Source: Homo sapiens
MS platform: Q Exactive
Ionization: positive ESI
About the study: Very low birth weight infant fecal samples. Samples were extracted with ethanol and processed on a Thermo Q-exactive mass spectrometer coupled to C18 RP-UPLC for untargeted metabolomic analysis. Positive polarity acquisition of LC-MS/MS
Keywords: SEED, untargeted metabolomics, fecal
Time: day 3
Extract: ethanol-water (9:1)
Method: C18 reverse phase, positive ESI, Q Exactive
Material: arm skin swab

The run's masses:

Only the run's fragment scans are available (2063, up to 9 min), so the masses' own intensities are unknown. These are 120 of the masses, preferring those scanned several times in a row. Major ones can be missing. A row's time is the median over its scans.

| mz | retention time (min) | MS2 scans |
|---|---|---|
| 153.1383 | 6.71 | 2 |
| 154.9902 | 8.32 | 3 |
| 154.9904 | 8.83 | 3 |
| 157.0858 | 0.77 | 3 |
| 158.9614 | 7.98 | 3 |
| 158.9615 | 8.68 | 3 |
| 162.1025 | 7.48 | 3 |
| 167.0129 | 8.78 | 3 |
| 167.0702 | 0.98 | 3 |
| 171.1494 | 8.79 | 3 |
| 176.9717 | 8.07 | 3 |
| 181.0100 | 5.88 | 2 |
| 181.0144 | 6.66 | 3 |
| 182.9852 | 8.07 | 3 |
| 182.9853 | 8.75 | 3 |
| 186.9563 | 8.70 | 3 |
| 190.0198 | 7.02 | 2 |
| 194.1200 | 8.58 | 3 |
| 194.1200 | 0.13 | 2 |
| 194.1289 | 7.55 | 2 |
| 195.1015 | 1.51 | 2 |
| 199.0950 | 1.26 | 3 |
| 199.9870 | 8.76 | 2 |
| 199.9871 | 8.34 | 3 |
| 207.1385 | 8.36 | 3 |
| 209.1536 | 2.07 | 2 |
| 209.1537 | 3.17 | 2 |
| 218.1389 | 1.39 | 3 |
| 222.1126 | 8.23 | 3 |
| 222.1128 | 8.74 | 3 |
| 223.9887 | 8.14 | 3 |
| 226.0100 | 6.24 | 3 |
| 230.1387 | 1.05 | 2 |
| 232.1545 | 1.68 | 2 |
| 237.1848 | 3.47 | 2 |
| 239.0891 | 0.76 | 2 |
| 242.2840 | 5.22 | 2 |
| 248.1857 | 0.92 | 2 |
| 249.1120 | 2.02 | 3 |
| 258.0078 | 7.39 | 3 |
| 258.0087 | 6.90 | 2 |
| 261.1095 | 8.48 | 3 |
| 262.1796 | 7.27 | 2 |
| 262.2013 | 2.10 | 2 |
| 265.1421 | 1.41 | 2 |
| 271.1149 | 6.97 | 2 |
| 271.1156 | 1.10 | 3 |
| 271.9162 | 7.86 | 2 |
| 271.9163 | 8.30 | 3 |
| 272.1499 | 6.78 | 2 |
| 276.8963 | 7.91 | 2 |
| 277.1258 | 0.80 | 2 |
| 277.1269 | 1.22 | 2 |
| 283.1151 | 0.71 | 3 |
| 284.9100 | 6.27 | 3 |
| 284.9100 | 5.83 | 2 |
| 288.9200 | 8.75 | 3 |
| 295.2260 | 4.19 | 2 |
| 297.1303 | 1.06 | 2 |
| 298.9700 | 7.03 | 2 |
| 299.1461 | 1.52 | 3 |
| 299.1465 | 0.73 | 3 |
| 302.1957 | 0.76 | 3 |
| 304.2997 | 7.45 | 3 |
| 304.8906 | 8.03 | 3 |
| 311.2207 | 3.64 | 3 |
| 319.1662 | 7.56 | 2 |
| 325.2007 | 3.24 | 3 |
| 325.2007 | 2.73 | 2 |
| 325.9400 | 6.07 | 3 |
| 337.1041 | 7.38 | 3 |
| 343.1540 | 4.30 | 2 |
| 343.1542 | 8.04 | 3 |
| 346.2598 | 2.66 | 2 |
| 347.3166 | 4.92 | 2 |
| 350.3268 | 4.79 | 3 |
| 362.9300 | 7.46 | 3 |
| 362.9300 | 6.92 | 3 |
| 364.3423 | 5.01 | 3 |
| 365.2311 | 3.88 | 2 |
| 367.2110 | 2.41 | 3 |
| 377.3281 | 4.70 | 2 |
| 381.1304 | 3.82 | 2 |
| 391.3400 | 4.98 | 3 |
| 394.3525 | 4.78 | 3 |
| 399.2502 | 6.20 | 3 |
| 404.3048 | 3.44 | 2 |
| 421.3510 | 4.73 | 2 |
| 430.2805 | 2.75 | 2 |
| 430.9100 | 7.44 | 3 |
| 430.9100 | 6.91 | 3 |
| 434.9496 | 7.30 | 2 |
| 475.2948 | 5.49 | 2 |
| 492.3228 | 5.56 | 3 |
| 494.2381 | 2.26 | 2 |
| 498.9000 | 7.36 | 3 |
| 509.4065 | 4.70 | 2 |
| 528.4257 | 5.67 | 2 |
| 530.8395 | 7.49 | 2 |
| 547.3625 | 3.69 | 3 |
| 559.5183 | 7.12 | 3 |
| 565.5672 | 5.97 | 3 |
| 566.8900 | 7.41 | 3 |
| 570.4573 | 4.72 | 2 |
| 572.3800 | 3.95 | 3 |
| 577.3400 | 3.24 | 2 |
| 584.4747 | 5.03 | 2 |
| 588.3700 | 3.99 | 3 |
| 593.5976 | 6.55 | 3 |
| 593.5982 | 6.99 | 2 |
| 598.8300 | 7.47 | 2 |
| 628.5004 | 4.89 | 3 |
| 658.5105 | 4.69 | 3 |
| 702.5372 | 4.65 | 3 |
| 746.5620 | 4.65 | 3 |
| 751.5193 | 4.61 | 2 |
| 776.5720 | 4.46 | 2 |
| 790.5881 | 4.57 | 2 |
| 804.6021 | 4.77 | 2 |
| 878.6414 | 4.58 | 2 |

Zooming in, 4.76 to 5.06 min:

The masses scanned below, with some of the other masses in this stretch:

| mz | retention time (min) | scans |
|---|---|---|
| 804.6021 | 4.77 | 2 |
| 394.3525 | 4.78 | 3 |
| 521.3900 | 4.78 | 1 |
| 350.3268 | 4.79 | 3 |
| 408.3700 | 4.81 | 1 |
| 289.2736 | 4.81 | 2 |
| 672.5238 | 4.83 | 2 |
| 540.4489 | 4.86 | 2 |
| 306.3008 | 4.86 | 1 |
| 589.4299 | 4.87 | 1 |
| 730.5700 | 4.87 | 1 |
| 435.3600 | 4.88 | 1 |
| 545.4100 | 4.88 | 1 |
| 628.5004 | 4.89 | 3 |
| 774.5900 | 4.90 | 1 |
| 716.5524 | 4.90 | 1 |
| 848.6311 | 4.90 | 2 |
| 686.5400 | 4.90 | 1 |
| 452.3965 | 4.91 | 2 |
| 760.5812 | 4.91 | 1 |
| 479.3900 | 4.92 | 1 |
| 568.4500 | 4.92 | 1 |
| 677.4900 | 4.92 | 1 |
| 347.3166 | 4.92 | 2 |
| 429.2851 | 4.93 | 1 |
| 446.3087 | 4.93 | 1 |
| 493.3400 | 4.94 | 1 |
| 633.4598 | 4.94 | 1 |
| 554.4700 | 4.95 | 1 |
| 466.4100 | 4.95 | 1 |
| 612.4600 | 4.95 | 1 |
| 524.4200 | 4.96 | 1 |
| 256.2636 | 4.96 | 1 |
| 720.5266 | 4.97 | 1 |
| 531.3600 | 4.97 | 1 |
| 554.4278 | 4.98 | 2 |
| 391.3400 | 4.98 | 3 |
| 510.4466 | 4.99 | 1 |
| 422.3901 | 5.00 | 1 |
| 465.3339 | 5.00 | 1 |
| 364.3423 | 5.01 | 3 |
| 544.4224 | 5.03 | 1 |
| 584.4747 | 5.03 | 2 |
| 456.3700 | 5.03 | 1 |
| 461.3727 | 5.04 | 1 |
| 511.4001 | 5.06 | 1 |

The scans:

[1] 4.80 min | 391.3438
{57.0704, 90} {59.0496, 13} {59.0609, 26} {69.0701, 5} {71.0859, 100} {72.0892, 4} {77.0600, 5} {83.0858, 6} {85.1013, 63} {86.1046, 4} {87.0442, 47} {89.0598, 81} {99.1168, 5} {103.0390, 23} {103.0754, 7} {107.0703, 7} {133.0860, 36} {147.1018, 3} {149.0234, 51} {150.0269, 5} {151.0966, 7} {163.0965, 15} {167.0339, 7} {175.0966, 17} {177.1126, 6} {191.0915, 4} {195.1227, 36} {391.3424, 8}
Fragment formulas: 85.1013 C6H13+, 71.0859 C5H11+, 57.0704 C4H9+. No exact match. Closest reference: 3,6,9,12-Tetraoxatetracosan-1-ol, CCCCCCCCCCCCOCCOCCOCCOCCO ([M+H]+ 363.3105), shifted by +28.0313 (+C2H4). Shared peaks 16, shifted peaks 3. That gives C22H46O5 ([M+H]+). The link is tentative.

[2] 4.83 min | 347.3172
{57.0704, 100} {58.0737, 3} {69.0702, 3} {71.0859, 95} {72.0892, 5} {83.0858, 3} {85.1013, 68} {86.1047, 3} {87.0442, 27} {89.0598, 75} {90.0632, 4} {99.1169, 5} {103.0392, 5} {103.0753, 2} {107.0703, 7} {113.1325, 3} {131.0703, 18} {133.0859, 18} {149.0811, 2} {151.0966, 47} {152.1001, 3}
Assigned product ions: 151.0966 C6H15O4+, 131.0703 C6H11O3+, 87.0442 C4H7O2+, 85.1013 C6H13+, 71.0859 C5H11+, 57.0704 C4H9+. Ion formula probably C20H43O4+. Estimated probability 0.70.
Chance of each structure for C20H42O4 [M+H]+:
  2-[2-(2-tetradecoxyethoxy)ethoxy]ethanol, CCCCCCCCCCCCCCOCCOCCOCCO 0.43
  something else 0.57

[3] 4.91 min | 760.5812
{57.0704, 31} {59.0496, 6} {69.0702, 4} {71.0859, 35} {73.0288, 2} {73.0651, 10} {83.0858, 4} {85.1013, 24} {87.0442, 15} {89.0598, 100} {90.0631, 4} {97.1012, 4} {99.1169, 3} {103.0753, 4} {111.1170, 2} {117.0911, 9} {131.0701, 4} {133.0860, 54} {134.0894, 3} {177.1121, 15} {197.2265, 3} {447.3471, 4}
Assigned ions: 133.0860 C6H13O3+, 89.0598 C4H9O2+. [M+NH4]+ of C38H78O13; a weak lead is CCCCCCCCCCCCCCOCCOCCOCCOCCOCCOCCOCCOCCOCCOCCOCCOCCO or something close to it. Estimated probability 0.53. Class: Organooxygen compounds.

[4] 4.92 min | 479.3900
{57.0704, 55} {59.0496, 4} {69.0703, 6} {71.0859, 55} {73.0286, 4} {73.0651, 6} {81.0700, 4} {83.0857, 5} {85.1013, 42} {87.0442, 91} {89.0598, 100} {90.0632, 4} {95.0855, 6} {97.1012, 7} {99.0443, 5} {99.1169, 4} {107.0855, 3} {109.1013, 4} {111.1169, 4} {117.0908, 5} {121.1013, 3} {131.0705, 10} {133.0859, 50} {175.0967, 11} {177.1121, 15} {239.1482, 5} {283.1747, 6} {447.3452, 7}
Fragments with one fitting formula: 89.0598 C4H9O2+, 87.0442 C4H7O2+, 85.1013 C6H13+, 71.0859 C5H11+, 57.0704 C4H9+. Often a marker: 89.0598 (polyethylene glycol unit); isomers are possible.

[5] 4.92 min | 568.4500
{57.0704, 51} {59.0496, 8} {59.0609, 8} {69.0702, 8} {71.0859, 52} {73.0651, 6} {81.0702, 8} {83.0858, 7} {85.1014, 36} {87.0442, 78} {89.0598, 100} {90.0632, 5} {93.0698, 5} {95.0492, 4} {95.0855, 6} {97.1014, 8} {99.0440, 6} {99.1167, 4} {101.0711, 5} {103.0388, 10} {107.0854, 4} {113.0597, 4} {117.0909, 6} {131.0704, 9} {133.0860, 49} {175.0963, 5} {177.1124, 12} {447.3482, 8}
Fragments with one fitting formula: 89.0598 C4H9O2+, 87.0442 C4H7O2+, 85.1014 C6H13+, 71.0859 C5H11+, 57.0704 C4H9+. Often a marker: 89.0598 (polyethylene glycol unit); isomers are possible.

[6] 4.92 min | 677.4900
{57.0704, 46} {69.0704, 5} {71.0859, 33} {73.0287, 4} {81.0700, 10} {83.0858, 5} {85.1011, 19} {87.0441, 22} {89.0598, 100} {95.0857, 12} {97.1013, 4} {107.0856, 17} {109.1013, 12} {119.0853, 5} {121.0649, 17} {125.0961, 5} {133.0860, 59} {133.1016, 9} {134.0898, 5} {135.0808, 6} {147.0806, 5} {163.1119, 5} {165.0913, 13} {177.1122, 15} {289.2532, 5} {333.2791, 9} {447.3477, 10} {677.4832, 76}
Fragments with one fitting formula: 89.0598 C4H9O2+, 87.0441 C4H7O2+, 85.1011 C6H13+, 71.0859 C5H11+, 57.0704 C4H9+. Often a marker: 89.0598 (polyethylene glycol unit); isomers are possible.

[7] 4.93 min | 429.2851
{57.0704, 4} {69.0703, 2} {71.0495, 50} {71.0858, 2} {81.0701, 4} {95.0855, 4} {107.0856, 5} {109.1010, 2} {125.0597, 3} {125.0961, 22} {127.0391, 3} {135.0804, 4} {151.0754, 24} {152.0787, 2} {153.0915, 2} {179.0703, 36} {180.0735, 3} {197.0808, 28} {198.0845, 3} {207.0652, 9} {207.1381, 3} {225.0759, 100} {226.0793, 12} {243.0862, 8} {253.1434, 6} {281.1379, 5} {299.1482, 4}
C23H41O7+; most likely C23H40O7 as [M+H]+. No structure assigned. Estimated probability 0.89.

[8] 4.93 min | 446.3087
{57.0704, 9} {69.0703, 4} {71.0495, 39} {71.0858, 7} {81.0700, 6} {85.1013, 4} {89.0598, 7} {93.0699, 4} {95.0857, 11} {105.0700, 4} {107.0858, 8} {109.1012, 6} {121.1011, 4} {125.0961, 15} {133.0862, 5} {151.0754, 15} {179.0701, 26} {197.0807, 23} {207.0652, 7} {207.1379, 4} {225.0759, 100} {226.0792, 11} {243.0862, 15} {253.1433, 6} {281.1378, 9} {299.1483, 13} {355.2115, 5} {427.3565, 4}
Elutes with scan 7, and together they fit one molecule, C23H40O7, as [M+H]+ there and [M+NH4]+ here. So this ion is probably C23H44NO7+.

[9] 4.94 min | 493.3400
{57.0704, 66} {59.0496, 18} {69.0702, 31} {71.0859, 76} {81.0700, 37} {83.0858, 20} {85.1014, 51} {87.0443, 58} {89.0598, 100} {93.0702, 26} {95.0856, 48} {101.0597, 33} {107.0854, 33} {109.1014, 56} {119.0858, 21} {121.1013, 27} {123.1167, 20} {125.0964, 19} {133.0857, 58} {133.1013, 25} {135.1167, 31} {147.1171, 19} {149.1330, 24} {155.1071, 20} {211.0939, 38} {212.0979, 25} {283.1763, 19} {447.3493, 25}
Fragments with one fitting formula: 109.1014 C8H13+, 89.0598 C4H9O2+, 87.0443 C4H7O2+, 71.0859 C5H11+, 57.0704 C4H9+. Often a marker: 89.0598 (polyethylene glycol unit); isomers are possible.

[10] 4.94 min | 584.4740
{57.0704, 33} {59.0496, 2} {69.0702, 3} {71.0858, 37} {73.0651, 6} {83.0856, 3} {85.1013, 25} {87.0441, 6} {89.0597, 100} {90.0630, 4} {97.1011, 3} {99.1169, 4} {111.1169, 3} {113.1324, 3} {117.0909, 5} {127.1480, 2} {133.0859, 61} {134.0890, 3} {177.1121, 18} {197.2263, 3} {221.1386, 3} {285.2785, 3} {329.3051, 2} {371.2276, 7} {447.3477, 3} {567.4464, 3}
Assigned product ions: 133.0859 C6H13O3+, 89.0597 C4H9O2+, 71.0858 C5H11+, 57.0704 C4H9+. [M+NH4]+ of C30H62O9; a weak lead is CCCCCCCCCCCCCCOCCOCCOCCOCCOCCOCCOCCOCCO or something close to it. Estimated probability 0.51. Class: Organooxygen compounds.

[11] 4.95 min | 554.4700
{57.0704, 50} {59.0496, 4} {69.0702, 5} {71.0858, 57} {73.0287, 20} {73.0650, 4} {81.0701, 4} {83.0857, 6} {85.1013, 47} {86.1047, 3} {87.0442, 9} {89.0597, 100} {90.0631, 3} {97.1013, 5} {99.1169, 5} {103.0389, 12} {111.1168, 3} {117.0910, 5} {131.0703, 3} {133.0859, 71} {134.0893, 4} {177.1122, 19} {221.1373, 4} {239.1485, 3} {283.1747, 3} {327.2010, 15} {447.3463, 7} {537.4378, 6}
Fragments with one fitting formula: 89.0597 C4H9O2+, 85.1013 C6H13+, 73.0287 C3H5O2+, 71.0858 C5H11+, 57.0704 C4H9+. Often a marker: 89.0597 (polyethylene glycol unit); isomers are possible.

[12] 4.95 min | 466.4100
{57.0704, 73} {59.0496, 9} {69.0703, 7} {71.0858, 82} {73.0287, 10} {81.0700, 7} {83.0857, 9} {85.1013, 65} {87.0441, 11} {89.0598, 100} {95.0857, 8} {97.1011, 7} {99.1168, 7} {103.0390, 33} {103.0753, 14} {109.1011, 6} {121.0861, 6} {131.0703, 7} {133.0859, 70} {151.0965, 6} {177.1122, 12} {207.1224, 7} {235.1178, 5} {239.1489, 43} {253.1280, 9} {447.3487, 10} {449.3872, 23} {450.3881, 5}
C25H56NO6+; most likely C25H52O6 as [M+NH4]+. No structure assigned. Estimated probability 0.89.
Chance of each structure for C25H52O6 [M+NH4]+:
  CCCCCCCCCCCCCCCOCCOCCOCCOCCOCCO 0.43
  something else 0.57

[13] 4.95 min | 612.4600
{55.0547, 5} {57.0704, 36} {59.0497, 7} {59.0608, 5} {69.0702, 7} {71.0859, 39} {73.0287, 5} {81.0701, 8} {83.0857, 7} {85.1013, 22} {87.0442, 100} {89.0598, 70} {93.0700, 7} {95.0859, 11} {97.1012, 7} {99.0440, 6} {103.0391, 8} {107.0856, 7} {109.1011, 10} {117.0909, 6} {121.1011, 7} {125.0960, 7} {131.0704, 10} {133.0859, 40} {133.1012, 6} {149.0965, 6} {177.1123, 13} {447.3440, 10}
Fragments with one fitting formula: 89.0598 C4H9O2+, 87.0442 C4H7O2+, 85.1013 C6H13+, 71.0859 C5H11+, 57.0704 C4H9+. Often a marker: 89.0598 (polyethylene glycol unit); isomers are possible.

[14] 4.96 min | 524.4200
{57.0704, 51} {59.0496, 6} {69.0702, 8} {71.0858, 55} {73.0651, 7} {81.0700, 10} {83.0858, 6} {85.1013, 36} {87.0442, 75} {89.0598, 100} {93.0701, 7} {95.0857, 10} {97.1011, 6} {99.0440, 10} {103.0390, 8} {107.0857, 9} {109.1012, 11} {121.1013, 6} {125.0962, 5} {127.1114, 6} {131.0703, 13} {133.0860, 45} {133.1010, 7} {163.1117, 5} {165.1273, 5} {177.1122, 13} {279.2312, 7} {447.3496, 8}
Fragments with one fitting formula: 89.0598 C4H9O2+, 87.0442 C4H7O2+, 85.1013 C6H13+, 71.0858 C5H11+, 57.0704 C4H9+. Often a marker: 89.0598 (polyethylene glycol unit); isomers are possible.

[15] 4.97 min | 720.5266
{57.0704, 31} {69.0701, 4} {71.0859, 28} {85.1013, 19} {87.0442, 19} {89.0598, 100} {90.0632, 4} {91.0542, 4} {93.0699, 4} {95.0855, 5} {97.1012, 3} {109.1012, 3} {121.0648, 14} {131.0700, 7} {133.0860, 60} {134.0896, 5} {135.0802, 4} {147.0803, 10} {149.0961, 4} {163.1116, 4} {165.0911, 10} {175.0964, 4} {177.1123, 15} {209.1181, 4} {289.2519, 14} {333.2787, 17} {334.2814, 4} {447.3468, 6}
Ion formula probably C38H74NO11+. Estimated probability 0.55.
Chance of each structure for C38H70O11 [M+NH4]+:
  CCCCCCCCCCCCc1ccc(OCCOCCOCCOCCOCCOCCOCCOCCOCCOCCO)cc1 (in silico) 0.22
  something else 0.78

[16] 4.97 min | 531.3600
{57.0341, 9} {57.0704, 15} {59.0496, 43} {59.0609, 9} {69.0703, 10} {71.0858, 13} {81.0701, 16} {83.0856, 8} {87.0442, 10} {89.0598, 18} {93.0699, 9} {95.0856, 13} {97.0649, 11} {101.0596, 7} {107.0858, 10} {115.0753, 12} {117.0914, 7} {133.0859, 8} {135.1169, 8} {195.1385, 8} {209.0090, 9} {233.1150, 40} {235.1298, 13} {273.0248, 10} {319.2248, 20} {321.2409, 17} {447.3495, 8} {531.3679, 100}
Fragments with one fitting formula: 89.0598 C4H9O2+, 81.0701 C6H9+, 71.0858 C5H11+, 59.0496 C3H7O+, 57.0704 C4H9+. Often a marker: 89.0598 (polyethylene glycol unit); isomers are possible.

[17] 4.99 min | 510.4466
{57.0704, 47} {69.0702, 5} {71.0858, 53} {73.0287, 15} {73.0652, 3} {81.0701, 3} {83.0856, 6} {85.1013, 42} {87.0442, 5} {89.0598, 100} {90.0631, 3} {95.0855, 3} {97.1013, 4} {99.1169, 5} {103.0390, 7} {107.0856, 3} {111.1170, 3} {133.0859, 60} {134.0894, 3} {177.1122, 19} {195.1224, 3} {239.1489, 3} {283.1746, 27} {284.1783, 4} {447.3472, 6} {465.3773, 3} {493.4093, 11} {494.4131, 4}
Fragments with one fitting formula: 89.0598 C4H9O2+, 85.1013 C6H13+, 73.0287 C3H5O2+, 71.0858 C5H11+, 57.0704 C4H9+. Often a marker: 89.0598 (polyethylene glycol unit); isomers are possible.

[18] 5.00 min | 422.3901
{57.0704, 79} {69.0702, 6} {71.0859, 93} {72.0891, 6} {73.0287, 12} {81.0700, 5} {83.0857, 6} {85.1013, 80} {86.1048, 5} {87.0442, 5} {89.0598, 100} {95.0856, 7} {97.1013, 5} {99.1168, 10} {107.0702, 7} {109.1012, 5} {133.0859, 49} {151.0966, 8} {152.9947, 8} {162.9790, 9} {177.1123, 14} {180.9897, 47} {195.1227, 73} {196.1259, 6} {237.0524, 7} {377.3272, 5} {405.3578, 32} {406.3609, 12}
Fragments with one fitting formula: 89.0598 C4H9O2+, 85.1013 C6H13+, 73.0287 C3H5O2+, 71.0859 C5H11+, 57.0704 C4H9+. Often a marker: 89.0598 (polyethylene glycol unit); isomers are possible.

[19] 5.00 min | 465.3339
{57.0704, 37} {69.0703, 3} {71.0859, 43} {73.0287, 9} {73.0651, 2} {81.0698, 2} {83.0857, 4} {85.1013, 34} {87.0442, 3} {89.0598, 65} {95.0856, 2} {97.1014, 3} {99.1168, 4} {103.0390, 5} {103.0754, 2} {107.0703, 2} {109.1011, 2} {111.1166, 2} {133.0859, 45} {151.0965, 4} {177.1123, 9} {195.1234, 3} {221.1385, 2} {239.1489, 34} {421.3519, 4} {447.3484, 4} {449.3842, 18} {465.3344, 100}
Ion formula probably C29H46NaO3+. Another ion of the same compound would help confirm this. Estimated probability 0.87.

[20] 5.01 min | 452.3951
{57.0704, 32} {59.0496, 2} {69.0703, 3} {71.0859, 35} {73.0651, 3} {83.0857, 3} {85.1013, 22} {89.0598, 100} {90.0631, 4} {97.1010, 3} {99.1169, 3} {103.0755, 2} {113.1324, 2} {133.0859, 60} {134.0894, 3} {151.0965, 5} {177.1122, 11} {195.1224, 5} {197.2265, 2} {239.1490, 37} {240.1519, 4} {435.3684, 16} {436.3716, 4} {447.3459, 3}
Mass differences fit NH3 to 435.3684. Assigned product ions: 239.1490 C10H23O6+, 85.1013 C6H13+, 71.0859 C5H11+, 57.0704 C4H9+. [M+NH4]+ of C24H50O6; a weak lead is CCCCCCCCCCCCCCOCCOCCOCCOCCOCCO or something close to it. Estimated probability 0.55. Class: Organooxygen compounds.

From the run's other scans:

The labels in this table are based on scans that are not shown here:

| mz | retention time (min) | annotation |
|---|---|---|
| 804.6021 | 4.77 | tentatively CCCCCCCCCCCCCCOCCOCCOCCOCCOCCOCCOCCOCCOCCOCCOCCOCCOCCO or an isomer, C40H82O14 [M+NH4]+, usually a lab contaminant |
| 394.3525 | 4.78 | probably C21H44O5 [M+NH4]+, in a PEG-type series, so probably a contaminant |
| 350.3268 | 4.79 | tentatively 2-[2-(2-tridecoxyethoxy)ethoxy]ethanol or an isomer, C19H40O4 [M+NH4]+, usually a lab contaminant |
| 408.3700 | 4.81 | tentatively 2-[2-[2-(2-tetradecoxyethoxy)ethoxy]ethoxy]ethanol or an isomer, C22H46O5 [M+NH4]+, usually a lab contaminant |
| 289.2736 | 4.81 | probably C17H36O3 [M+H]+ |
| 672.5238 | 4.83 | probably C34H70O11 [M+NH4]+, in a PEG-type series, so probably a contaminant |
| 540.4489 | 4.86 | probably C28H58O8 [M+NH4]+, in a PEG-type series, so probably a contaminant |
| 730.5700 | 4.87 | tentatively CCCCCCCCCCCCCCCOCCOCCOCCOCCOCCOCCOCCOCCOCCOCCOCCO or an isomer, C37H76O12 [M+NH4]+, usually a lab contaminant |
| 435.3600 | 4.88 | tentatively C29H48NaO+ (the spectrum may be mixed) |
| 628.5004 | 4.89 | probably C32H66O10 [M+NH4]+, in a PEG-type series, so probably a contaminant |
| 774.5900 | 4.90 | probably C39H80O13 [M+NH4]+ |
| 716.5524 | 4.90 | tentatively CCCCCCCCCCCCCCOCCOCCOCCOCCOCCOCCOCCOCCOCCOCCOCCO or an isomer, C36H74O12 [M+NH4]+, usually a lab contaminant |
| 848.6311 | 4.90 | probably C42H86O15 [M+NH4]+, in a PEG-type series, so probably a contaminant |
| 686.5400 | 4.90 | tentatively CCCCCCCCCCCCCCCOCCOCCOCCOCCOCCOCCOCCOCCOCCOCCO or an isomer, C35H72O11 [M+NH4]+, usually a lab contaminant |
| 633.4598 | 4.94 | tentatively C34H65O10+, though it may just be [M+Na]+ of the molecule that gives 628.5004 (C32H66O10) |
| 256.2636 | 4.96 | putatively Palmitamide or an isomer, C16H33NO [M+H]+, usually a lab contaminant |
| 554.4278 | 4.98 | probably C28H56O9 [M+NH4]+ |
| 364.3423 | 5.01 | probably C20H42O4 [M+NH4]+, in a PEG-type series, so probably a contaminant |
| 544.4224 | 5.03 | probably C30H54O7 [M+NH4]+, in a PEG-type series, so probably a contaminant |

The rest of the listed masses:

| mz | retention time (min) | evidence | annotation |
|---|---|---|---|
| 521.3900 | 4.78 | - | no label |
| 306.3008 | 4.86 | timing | probably [M+NH4]+ of the molecule that gives 289.2736 (C17H36O3) |
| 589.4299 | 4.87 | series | likely a PEG-type polymer or detergent, one of a series 44.026 Da apart in neutral mass |
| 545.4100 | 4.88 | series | likely a PEG-type polymer or detergent, one of a series 44.026 Da apart in neutral mass |
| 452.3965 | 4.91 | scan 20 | tentatively CCCCCCCCCCCCCCOCCOCCOCCOCCOCCO or an isomer, C24H50O6 [M+NH4]+, usually a lab contaminant |
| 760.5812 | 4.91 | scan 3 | tentatively CCCCCCCCCCCCCCOCCOCCOCCOCCOCCOCCOCCOCCOCCOCCOCCOCCO or an isomer, C38H78O13 [M+NH4]+, usually a lab contaminant |
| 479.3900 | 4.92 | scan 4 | no label |
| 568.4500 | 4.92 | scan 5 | no label |
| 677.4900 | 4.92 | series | likely a PEG-type polymer or detergent, one of a series 44.026 Da apart in neutral mass |
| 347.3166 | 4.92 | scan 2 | tentatively C20H43O4+ |
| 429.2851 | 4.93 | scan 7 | probably C23H40O7 [M+H]+ |
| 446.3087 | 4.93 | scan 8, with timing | probably [M+NH4]+ of the molecule that gives 429.2851 (C23H40O7) |
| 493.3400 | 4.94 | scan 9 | no label |
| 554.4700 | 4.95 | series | likely a PEG-type polymer or detergent, one of a series 44.026 Da apart in neutral mass |
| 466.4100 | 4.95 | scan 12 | probably C25H52O6 [M+NH4]+ |
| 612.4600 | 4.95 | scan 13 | no label |
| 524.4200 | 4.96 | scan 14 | no label |
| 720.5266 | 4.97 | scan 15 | tentatively C38H74NO11+ |
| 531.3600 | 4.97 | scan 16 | no label |
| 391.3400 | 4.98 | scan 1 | probably C22H46O5 [M+H]+ |
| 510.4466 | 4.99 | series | likely a PEG-type polymer or detergent, one of a series 44.026 Da apart in neutral mass |
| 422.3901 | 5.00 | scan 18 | no label |
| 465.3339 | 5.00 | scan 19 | tentatively C29H46NaO3+ |
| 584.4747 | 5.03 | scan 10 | tentatively CCCCCCCCCCCCCCOCCOCCOCCOCCOCCOCCOCCOCCO or an isomer, C30H62O9 [M+NH4]+, usually a lab contaminant |
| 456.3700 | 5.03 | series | likely a PEG-type polymer or detergent, one of a series 44.026 Da apart in neutral mass |
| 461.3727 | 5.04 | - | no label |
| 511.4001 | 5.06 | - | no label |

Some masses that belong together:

- At 4.81 min, 2 masses probably come from one molecule, C17H36O3: 289.2736 [M+H]+ and 306.3008 [M+NH4]+.
- At 4.93 min, 2 masses probably come from one molecule, C23H40O7: 429.2851 [M+H]+ and 446.3087 [M+NH4]+.